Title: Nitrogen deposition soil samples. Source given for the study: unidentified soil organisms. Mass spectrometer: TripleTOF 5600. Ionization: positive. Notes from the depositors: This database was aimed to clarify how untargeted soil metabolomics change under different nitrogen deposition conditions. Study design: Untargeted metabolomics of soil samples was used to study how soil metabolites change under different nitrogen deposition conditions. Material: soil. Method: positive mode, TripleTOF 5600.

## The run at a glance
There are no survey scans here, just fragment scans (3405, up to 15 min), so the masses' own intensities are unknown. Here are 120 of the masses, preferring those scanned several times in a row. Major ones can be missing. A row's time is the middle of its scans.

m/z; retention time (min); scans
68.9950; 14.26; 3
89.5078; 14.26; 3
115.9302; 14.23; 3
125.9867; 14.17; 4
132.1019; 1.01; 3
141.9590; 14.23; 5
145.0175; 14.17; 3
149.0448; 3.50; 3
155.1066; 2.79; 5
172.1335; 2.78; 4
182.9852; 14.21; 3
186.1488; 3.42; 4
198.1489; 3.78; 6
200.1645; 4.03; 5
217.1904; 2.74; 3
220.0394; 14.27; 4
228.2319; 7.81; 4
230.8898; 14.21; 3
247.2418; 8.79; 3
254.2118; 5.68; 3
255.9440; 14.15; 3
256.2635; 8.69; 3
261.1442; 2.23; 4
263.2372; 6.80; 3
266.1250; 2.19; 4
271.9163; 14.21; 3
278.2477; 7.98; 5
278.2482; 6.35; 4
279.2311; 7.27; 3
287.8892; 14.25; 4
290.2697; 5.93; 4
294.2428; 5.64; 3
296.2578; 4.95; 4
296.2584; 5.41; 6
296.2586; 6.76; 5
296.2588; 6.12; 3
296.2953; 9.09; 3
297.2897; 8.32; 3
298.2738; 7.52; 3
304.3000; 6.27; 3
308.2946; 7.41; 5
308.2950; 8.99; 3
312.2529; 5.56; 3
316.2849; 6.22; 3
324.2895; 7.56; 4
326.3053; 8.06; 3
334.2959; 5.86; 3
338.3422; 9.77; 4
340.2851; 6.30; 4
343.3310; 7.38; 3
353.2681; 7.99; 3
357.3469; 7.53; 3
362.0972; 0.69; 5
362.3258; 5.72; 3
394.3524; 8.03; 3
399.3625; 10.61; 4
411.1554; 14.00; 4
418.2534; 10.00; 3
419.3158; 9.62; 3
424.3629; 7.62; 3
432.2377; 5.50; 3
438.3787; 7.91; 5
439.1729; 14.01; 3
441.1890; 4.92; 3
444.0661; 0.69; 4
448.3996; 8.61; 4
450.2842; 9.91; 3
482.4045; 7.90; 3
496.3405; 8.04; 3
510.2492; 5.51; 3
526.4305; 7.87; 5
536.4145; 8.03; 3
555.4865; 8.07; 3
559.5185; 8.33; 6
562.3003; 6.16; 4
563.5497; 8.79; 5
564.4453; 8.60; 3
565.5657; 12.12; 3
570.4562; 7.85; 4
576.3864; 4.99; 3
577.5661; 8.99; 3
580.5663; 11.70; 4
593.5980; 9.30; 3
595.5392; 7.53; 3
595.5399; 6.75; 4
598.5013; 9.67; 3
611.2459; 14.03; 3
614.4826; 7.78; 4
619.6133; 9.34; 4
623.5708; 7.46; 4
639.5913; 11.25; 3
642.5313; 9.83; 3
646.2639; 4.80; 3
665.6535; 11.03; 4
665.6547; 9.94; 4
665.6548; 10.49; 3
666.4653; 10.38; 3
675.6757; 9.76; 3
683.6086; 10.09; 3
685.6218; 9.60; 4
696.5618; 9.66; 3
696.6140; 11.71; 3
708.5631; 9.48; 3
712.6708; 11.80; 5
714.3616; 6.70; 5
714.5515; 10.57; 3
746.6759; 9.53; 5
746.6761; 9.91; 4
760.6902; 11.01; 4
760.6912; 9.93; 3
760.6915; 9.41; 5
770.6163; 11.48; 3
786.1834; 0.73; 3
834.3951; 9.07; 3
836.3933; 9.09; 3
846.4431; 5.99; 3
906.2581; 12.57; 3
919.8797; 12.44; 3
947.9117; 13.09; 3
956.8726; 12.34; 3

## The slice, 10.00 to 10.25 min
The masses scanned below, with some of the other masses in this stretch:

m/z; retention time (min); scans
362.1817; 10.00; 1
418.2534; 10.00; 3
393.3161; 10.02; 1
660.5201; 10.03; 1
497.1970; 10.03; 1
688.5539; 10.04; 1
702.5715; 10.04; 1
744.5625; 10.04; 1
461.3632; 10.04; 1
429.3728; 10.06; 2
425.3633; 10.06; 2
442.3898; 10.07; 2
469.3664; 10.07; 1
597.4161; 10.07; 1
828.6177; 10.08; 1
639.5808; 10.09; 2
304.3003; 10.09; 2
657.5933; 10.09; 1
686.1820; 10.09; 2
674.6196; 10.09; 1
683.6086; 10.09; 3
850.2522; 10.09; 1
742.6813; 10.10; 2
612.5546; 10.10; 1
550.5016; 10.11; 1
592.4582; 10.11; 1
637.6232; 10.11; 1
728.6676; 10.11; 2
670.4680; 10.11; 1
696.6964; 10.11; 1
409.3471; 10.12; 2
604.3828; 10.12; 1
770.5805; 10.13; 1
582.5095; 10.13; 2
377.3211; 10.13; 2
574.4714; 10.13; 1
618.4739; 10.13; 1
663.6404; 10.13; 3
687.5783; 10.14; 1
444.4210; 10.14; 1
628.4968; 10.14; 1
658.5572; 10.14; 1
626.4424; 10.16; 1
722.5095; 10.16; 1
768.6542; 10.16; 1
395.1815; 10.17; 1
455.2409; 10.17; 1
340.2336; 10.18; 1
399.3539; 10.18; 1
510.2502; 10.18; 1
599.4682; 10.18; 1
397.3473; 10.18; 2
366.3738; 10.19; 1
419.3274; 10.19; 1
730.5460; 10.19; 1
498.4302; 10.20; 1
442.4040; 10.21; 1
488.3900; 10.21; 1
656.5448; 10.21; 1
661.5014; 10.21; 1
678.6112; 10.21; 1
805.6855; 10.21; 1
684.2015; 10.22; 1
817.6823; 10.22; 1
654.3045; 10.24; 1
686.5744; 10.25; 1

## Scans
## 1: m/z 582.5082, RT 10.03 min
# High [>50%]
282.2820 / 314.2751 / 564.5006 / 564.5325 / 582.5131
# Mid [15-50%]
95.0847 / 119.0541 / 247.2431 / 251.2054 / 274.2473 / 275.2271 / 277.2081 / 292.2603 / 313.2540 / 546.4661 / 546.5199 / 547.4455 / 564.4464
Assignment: Tentative composition C35H68NO5+. Some main peaks are unassigned, so the spectrum may be mixed.

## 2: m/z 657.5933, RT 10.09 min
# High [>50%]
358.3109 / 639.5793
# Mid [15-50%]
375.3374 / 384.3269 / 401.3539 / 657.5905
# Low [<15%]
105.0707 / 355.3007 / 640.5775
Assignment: Tentative composition C42H77N2O3+.
Peak formulas, by exact mass: m/z 105.0707 C8H9+; m/z 355.3007 C25H39O+; m/z 358.3109 C24H40NO+; m/z 375.3374 C24H43N2O+; m/z 384.3269 C26H42NO+; m/z 401.3539 C26H45N2O+; m/z 639.5793 C42H75N2O2+; m/z 657.5905 precursor

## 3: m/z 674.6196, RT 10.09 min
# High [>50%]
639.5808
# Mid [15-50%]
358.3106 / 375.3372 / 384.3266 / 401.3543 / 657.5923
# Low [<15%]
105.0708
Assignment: Tentative composition C42H80N3O3+. Another ion of the same compound would help confirm this.
Peak formulas, by exact mass: m/z 105.0708 C8H9+; m/z 358.3106 C24H40NO+; m/z 375.3372 C24H43N2O+; m/z 401.3543 C26H45N2O+; m/z 639.5808 C42H75N2O2+; m/z 657.5923 C42H77N2O3+

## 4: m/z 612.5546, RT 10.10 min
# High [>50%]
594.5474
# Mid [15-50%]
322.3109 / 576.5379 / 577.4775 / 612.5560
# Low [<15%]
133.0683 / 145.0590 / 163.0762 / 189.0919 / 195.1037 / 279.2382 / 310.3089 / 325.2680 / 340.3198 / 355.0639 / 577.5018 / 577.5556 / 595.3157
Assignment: Ion C37H74NO5+, likely [M+H]+ of C37H73NO5; structure open.
Peak formulas, by exact mass: m/z 163.0762 C10H11O2+; m/z 189.0919 C12H13O2+; m/z 310.3089 C20H40NO+; m/z 322.3109 C21H40NO+; m/z 340.3198 C21H42NO2+; m/z 576.5379 C37H70NO3+; m/z 594.5474 C37H72NO4+; m/z 612.5560 precursor

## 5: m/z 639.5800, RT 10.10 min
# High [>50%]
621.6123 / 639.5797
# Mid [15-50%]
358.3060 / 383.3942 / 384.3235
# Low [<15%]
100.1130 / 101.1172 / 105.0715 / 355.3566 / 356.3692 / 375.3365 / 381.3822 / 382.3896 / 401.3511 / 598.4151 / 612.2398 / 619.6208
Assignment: Tentative composition C42H75N2O2+. Another ion of the same compound would help confirm this. Some main peaks are unassigned, so the spectrum may be mixed.

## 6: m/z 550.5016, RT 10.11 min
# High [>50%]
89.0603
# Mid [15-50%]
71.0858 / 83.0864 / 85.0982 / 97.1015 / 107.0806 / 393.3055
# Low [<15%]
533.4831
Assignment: Fragments with one fitting formula: 107.0806 C3H11N2O2+, 97.1015 C7H13+, 89.0603 C4H9O2+, 83.0864 C6H11+, 71.0858 C5H11+. Possible markers: 89.0603 (polyethylene glycol unit).

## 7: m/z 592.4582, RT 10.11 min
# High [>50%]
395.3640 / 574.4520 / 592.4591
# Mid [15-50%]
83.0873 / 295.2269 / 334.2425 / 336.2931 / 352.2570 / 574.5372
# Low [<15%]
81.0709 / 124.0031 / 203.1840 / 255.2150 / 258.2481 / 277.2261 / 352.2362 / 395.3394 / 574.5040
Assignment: Tentative composition C35H62NO6+. This scan alone may not settle the call.

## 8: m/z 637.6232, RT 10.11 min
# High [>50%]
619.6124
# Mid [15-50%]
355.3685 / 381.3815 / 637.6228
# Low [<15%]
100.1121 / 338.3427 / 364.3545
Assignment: Ion C40H81N2O3+, likely [M+H]+ of C40H80N2O3; structure open.
Chance of each structure for C40H80N2O3 [M+H]+: CCCCCCCCCCCCCCCC(=O)NCCCCCCNC(=O)CCCCCCCCCCC(O)CCCCCC (in silico): 6%; CCCCCCCCCCCCCCCC(=O)NCCCCCCNC(=O)CC(O)CCCCCCCCCCCCCCC (in silico): 4%; other: 90%
Peak formulas, by exact mass: m/z 100.1121 C6H14N+; m/z 338.3427 C22H44NO+; m/z 355.3685 C22H47N2O+; m/z 364.3545 C24H46NO+; m/z 381.3815 C24H49N2O+; m/z 619.6124 C40H79N2O2+; m/z 637.6228 precursor

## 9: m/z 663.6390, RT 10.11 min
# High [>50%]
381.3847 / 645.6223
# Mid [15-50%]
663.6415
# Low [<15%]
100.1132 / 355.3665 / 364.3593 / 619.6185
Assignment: Ion C42H83N2O3+, likely [M+H]+ of C42H82N2O3; structure open.

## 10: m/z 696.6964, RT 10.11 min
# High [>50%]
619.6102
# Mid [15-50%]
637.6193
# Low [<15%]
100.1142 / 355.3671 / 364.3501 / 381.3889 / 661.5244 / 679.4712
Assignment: Likely inorganic or metal-containing ion.

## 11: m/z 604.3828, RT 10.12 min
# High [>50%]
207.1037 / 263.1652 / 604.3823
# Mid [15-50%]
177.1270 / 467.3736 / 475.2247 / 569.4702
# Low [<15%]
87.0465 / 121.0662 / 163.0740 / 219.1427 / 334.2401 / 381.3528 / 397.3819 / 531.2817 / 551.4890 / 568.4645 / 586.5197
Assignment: Composition C34H54NO8+; not identified further. Class: Benzene and substituted derivatives.
Peak formulas, by exact mass: m/z 121.0662 C8H9O+; m/z 163.0740 C10H11O2+; m/z 177.1270 C12H17O+; m/z 263.1652 C16H23O3+; m/z 334.2401 C20H32NO3+; m/z 381.3528 C28H45+; m/z 397.3819 C29H49+; m/z 467.3736 C28H51O5+; m/z 604.3823 precursor

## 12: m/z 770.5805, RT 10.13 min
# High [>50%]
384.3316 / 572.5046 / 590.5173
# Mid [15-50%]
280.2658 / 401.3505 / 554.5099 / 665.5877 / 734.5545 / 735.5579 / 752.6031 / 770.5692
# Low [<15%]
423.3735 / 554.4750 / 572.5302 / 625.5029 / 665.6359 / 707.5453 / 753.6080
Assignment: Losses from the precursor: 2 H2O to 734.5545, C6H12O6 to 590.5173.

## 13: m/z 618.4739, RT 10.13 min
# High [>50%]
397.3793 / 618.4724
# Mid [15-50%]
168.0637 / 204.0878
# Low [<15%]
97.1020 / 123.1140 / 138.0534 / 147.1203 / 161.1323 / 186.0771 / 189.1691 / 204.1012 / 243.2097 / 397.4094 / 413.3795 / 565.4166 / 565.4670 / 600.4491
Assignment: Ion C37H64NO6+, likely [M+H]+ of C37H63NO6; structure open.
Peak formulas, by exact mass: m/z 97.1020 C7H13+; m/z 138.0534 C7H8NO2+; m/z 161.1323 C12H17+; m/z 186.0771 C8H12NO4+; m/z 204.0878 C8H14NO5+; m/z 204.1012 C12H14NO2+; m/z 243.2097 C18H27+; m/z 397.3793 C29H49+; m/z 413.3795 C29H49O+; m/z 618.4724 precursor

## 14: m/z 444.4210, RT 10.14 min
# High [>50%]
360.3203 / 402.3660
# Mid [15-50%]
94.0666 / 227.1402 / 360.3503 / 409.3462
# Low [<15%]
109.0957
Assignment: Ion C30H54NO+, likely [M+H]+ of C30H53NO; structure open. Some main peaks are unassigned, so the spectrum may be mixed.

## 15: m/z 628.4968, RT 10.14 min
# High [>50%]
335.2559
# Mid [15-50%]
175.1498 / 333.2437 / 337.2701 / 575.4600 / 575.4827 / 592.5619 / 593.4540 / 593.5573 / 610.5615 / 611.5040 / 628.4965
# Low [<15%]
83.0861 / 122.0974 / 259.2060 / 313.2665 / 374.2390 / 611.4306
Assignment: Level 3: DG 18:3_18:4 | C39H62O5 | [M+NH4]+.
Peak formulas, by exact mass: m/z 83.0861 C6H11+; m/z 122.0974 C8H12N+; m/z 259.2060 C18H27O+; m/z 333.2437 C21H33O3+; m/z 335.2559 C21H35O3+; m/z 593.4540 C39H61O4+; m/z 628.4965 precursor

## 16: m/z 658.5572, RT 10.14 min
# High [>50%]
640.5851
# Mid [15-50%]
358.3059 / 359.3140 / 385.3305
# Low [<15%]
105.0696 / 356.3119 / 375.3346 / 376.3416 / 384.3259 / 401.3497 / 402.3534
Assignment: Composition C40H77KNO3+; not identified further. Another ion of the same compound would help confirm this. Some main peaks are unassigned, so the spectrum may be mixed.

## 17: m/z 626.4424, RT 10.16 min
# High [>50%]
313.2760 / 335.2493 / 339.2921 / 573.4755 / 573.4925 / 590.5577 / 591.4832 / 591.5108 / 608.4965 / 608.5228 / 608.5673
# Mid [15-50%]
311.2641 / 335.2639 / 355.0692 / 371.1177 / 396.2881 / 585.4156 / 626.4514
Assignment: No confident match or formula.

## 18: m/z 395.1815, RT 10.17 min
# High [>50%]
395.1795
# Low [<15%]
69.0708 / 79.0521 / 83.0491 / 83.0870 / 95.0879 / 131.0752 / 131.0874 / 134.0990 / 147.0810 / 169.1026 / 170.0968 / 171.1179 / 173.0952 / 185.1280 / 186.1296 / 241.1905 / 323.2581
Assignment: Composition C22H28NaO5+; not identified further. Another ion of the same compound would help confirm this.
Peak formulas, by exact mass: m/z 69.0708 C5H9+; m/z 83.0491 C5H7O+; m/z 83.0870 C6H11+; m/z 147.0810 C10H11O+; m/z 169.1026 C13H13+; m/z 171.1179 C13H15+; m/z 395.1795 precursor

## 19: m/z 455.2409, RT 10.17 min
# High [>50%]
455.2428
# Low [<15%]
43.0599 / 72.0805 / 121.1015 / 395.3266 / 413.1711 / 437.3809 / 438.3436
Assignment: Tentative composition C25H36NaO6+. Another ion of the same compound would help confirm this.

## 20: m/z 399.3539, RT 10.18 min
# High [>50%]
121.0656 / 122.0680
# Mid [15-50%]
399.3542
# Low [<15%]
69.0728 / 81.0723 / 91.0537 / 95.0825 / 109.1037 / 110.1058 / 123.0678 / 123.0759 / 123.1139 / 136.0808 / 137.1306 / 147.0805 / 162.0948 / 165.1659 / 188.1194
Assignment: Unknown.

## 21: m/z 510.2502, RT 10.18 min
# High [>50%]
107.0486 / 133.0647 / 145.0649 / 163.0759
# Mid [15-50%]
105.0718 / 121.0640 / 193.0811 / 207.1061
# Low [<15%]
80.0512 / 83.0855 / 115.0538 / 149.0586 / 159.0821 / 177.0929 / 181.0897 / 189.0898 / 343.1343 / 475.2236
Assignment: Tentative composition C29H36NO7+.
Peak formulas, by exact mass: m/z 83.0855 C6H11+; m/z 107.0486 C7H7O+; m/z 115.0538 C9H7+; m/z 121.0640 C8H9O+; m/z 133.0647 C9H9O+; m/z 145.0649 C10H9O+; m/z 149.0586 C9H9O2+; m/z 163.0759 C10H11O2+; m/z 189.0898 C12H13O2+

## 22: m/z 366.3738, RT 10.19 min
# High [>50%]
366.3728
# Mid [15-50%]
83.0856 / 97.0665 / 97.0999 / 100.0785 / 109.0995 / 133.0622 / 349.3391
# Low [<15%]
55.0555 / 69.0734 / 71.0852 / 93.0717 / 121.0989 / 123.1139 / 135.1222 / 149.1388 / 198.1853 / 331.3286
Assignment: Tentative composition C24H48NO+. Some main peaks are unassigned, so the spectrum may be mixed.

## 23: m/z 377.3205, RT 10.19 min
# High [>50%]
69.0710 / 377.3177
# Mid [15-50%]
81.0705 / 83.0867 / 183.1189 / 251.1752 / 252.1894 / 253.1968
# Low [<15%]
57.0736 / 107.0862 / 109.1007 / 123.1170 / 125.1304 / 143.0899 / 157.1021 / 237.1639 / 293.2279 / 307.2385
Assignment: Composition C28H41+; not identified further. Class: Steroids and steroid derivatives.
Chance of each structure for C28H44O2 [M+H-2H2O]+: CC(C)C(C)C=CC(C)C1CC=C2C3=C(CCC21C)C1(C)CCC(O)CC1(O)CC3 (in silico): 9%; 5,6-Epoxyergosterol, CC(C)C(C)C=CC(C)C1CCC2C3=CC4OC45CC(O)CCC5(C)C3CCC21C: 7%; CC(C)C(C)C=CC(C)C1CCC2C3=CC(O)C4CC(O)CCC4(C)C3=CCC21C (in silico): 3%; other: 81%
Peak formulas, by exact mass: m/z 69.0710 C5H9+; m/z 81.0705 C6H9+; m/z 83.0867 C6H11+; m/z 107.0862 C8H11+; m/z 109.1007 C8H13+; m/z 123.1170 C9H15+; m/z 157.1021 C12H13+; m/z 237.1639 C18H21+; m/z 253.1968 C19H25+; m/z 293.2279 C22H29+; m/z 377.3177 precursor

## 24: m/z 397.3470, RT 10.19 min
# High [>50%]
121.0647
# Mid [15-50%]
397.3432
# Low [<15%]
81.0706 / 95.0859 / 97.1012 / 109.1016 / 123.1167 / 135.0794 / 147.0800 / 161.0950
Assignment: Ion C28H45O+, likely [M+H]+ of C28H44O; structure open.
Chance of each structure for C28H44O [M+H]+: CC(C)C(C)CCC(C)C1CCC2C3CCC4=CC(=O)C=CC4(C)C3CCC12C (in silico): 10%; CCC(CCC(C)C1CCC2C1CCC1C2CCC2=CC(=O)C=CC21C)C(C)C: 6%; other: 84%
Peak formulas, by exact mass: m/z 81.0706 C6H9+; m/z 95.0859 C7H11+; m/z 97.1012 C7H13+; m/z 109.1016 C8H13+; m/z 121.0647 C8H9O+; m/z 123.1167 C9H15+; m/z 135.0794 C9H11O+; m/z 147.0800 C10H11O+; m/z 161.0950 C11H13O+; m/z 397.3432 precursor

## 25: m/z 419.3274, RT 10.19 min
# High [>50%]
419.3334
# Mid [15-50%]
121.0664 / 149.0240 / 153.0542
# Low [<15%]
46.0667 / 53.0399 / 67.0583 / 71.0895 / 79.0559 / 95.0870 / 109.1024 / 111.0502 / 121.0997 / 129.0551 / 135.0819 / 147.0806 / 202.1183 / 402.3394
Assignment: Comes out with scan 24, and together they fit one molecule, C28H44O, as [M+H]+ there and [M+Na]+ here. Going by this scan only: Fragments with one fitting formula: 109.1024 C8H13+, 95.0870 C7H11+, 53.0399 C4H5+.

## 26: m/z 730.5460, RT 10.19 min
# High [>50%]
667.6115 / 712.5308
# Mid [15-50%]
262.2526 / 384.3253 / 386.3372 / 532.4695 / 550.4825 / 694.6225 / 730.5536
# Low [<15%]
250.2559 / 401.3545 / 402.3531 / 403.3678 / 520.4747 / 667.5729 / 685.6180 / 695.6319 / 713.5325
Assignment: Ion C40H76NO10+, likely [M+H]+ of C40H75NO10; structure open.
Chance of each structure for C40H75NO10 [M+H]+: CCCCCC=CCCCCCC=CCC(O)C(COC1OC(OCO)C(O)C(O)C1O)NC(=O)C(O)CCCCCCCCCCCCCC: 5%; other: 95%
Peak formulas, by exact mass: m/z 262.2526 C18H32N+; m/z 384.3253 C26H42NO+; m/z 520.4747 C33H62NO3+; m/z 550.4825 C34H64NO4+; m/z 712.5308 C40H74NO9+; m/z 730.5536 precursor

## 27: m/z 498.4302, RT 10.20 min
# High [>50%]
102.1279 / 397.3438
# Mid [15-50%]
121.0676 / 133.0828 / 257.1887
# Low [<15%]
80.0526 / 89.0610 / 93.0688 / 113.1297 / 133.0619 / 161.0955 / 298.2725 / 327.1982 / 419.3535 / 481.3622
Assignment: Fragments with one fitting formula: 102.1279 C6H16N+, 89.0610 C4H9O2+.

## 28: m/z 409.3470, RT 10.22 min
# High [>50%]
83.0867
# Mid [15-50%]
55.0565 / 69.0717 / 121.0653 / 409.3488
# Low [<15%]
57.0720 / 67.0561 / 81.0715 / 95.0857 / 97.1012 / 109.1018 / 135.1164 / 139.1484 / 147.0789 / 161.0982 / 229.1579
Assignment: Tentatively CCC(C=CC(C)C1CCC2C3CCC4=CC(=O)C=CC4(C)C3CCC12C)C(C)C (C29H44O, [M+H]+).
Chance of each structure for C29H44O [M+H]+: CCC(C=CC(C)C1CCC2C3CCC4=CC(=O)C=CC4(C)C3CCC12C)C(C)C: 58%; CCC(C=CC(C)C1CCC2C3CC(=O)C4=CC=CCC4(C)C3CCC12C)C(C)C: 6%; CCC(C=CC(C)C1CCC2C3CCC4=CC=CC(=O)C4(C)C3CCC12C)C(C)C: 5%; other: 31%
Peak formulas, by exact mass: m/z 83.0867 C6H11+; m/z 95.0857 C7H11+; m/z 97.1012 C7H13+; m/z 109.1018 C8H13+; m/z 121.0653 C8H9O+; m/z 135.1164 C10H15+; m/z 139.1484 C10H19+; m/z 147.0789 C10H11O+; m/z 229.1579 C16H21O+; m/z 409.3488 precursor

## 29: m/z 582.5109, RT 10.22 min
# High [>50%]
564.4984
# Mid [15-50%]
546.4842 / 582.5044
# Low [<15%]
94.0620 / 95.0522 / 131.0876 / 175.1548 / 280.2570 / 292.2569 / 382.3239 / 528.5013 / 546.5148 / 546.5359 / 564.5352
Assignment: A weak lead: Cer 35:2;O4, C35H67NO5, [M+H]+.
Peak formulas, by exact mass: m/z 528.5013 C32H66NO4+; m/z 546.4842 C35H64NO3+; m/z 564.4984 C35H66NO4+; m/z 582.5044 precursor

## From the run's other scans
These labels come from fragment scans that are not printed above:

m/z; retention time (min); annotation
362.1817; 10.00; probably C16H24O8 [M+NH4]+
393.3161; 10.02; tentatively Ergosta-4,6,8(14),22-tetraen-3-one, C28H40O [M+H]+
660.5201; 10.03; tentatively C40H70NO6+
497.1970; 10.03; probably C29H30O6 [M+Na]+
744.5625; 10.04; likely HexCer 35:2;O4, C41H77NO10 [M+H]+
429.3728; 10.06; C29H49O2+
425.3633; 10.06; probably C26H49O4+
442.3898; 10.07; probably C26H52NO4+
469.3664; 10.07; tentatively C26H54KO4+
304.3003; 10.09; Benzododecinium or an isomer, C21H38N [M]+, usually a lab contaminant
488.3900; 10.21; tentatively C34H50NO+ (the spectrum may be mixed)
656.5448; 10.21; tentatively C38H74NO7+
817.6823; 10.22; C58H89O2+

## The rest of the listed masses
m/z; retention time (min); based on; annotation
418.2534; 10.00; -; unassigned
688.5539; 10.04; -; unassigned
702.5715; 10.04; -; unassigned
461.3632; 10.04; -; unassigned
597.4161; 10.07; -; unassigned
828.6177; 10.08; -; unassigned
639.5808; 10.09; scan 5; tentatively C42H75N2O2+ (the spectrum may be mixed)
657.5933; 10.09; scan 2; tentatively C42H77N2O3+
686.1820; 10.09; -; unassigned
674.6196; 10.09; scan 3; tentatively C42H80N3O3+
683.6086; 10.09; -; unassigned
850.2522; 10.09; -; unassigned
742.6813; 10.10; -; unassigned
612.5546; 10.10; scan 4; probably C37H73NO5 [M+H]+
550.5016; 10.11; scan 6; unassigned
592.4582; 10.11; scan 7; tentatively C35H62NO6+
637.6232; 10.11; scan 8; probably C40H80N2O3 [M+H]+
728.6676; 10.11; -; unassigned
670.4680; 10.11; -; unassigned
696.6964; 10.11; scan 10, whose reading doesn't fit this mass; unassigned
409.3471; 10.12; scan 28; tentatively CCC(C=CC(C)C1CCC2C3CCC4=CC(=O)C=CC4(C)C3CCC12C)C(C)C, C29H44O [M+H]+
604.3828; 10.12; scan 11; C34H54NO8+
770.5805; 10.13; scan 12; unassigned
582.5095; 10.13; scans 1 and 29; tentatively Cer 35:2;O4, C35H67NO5 [M+H]+
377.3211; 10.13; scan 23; C28H41+
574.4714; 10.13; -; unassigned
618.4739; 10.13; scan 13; probably C37H63NO6 [M+H]+
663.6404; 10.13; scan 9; probably C42H82N2O3 [M+H]+
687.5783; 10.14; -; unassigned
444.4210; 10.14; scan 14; probably C30H53NO [M+H]+ (the spectrum may be mixed)
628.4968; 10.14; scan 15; DG 18:3_18:4, C39H62O5 [M+NH4]+
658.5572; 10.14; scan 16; probably C40H77KNO3+ (the spectrum may be mixed)
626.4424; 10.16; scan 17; unassigned
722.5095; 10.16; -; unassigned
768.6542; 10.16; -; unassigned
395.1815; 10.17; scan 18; probably C22H28NaO5+
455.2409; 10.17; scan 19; tentatively C25H36NaO6+
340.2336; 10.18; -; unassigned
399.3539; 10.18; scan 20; unassigned
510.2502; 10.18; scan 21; tentatively C29H36NO7+
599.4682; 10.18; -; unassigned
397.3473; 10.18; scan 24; probably C28H44O [M+H]+
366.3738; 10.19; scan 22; tentatively C24H48NO+ (the spectrum may be mixed)
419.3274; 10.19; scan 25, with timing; probably [M+Na]+ of the molecule that gives 397.3473 (C28H44O)
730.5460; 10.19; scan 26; probably C40H75NO10 [M+H]+
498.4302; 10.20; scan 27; unassigned
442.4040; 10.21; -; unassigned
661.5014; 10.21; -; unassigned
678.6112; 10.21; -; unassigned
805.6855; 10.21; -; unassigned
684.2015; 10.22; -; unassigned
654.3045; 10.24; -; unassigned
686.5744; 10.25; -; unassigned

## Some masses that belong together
- At 10.18 min, 2 masses probably come from one molecule, C28H44O: 397.3473 [M+H]+ and 419.3274 [M+Na]+.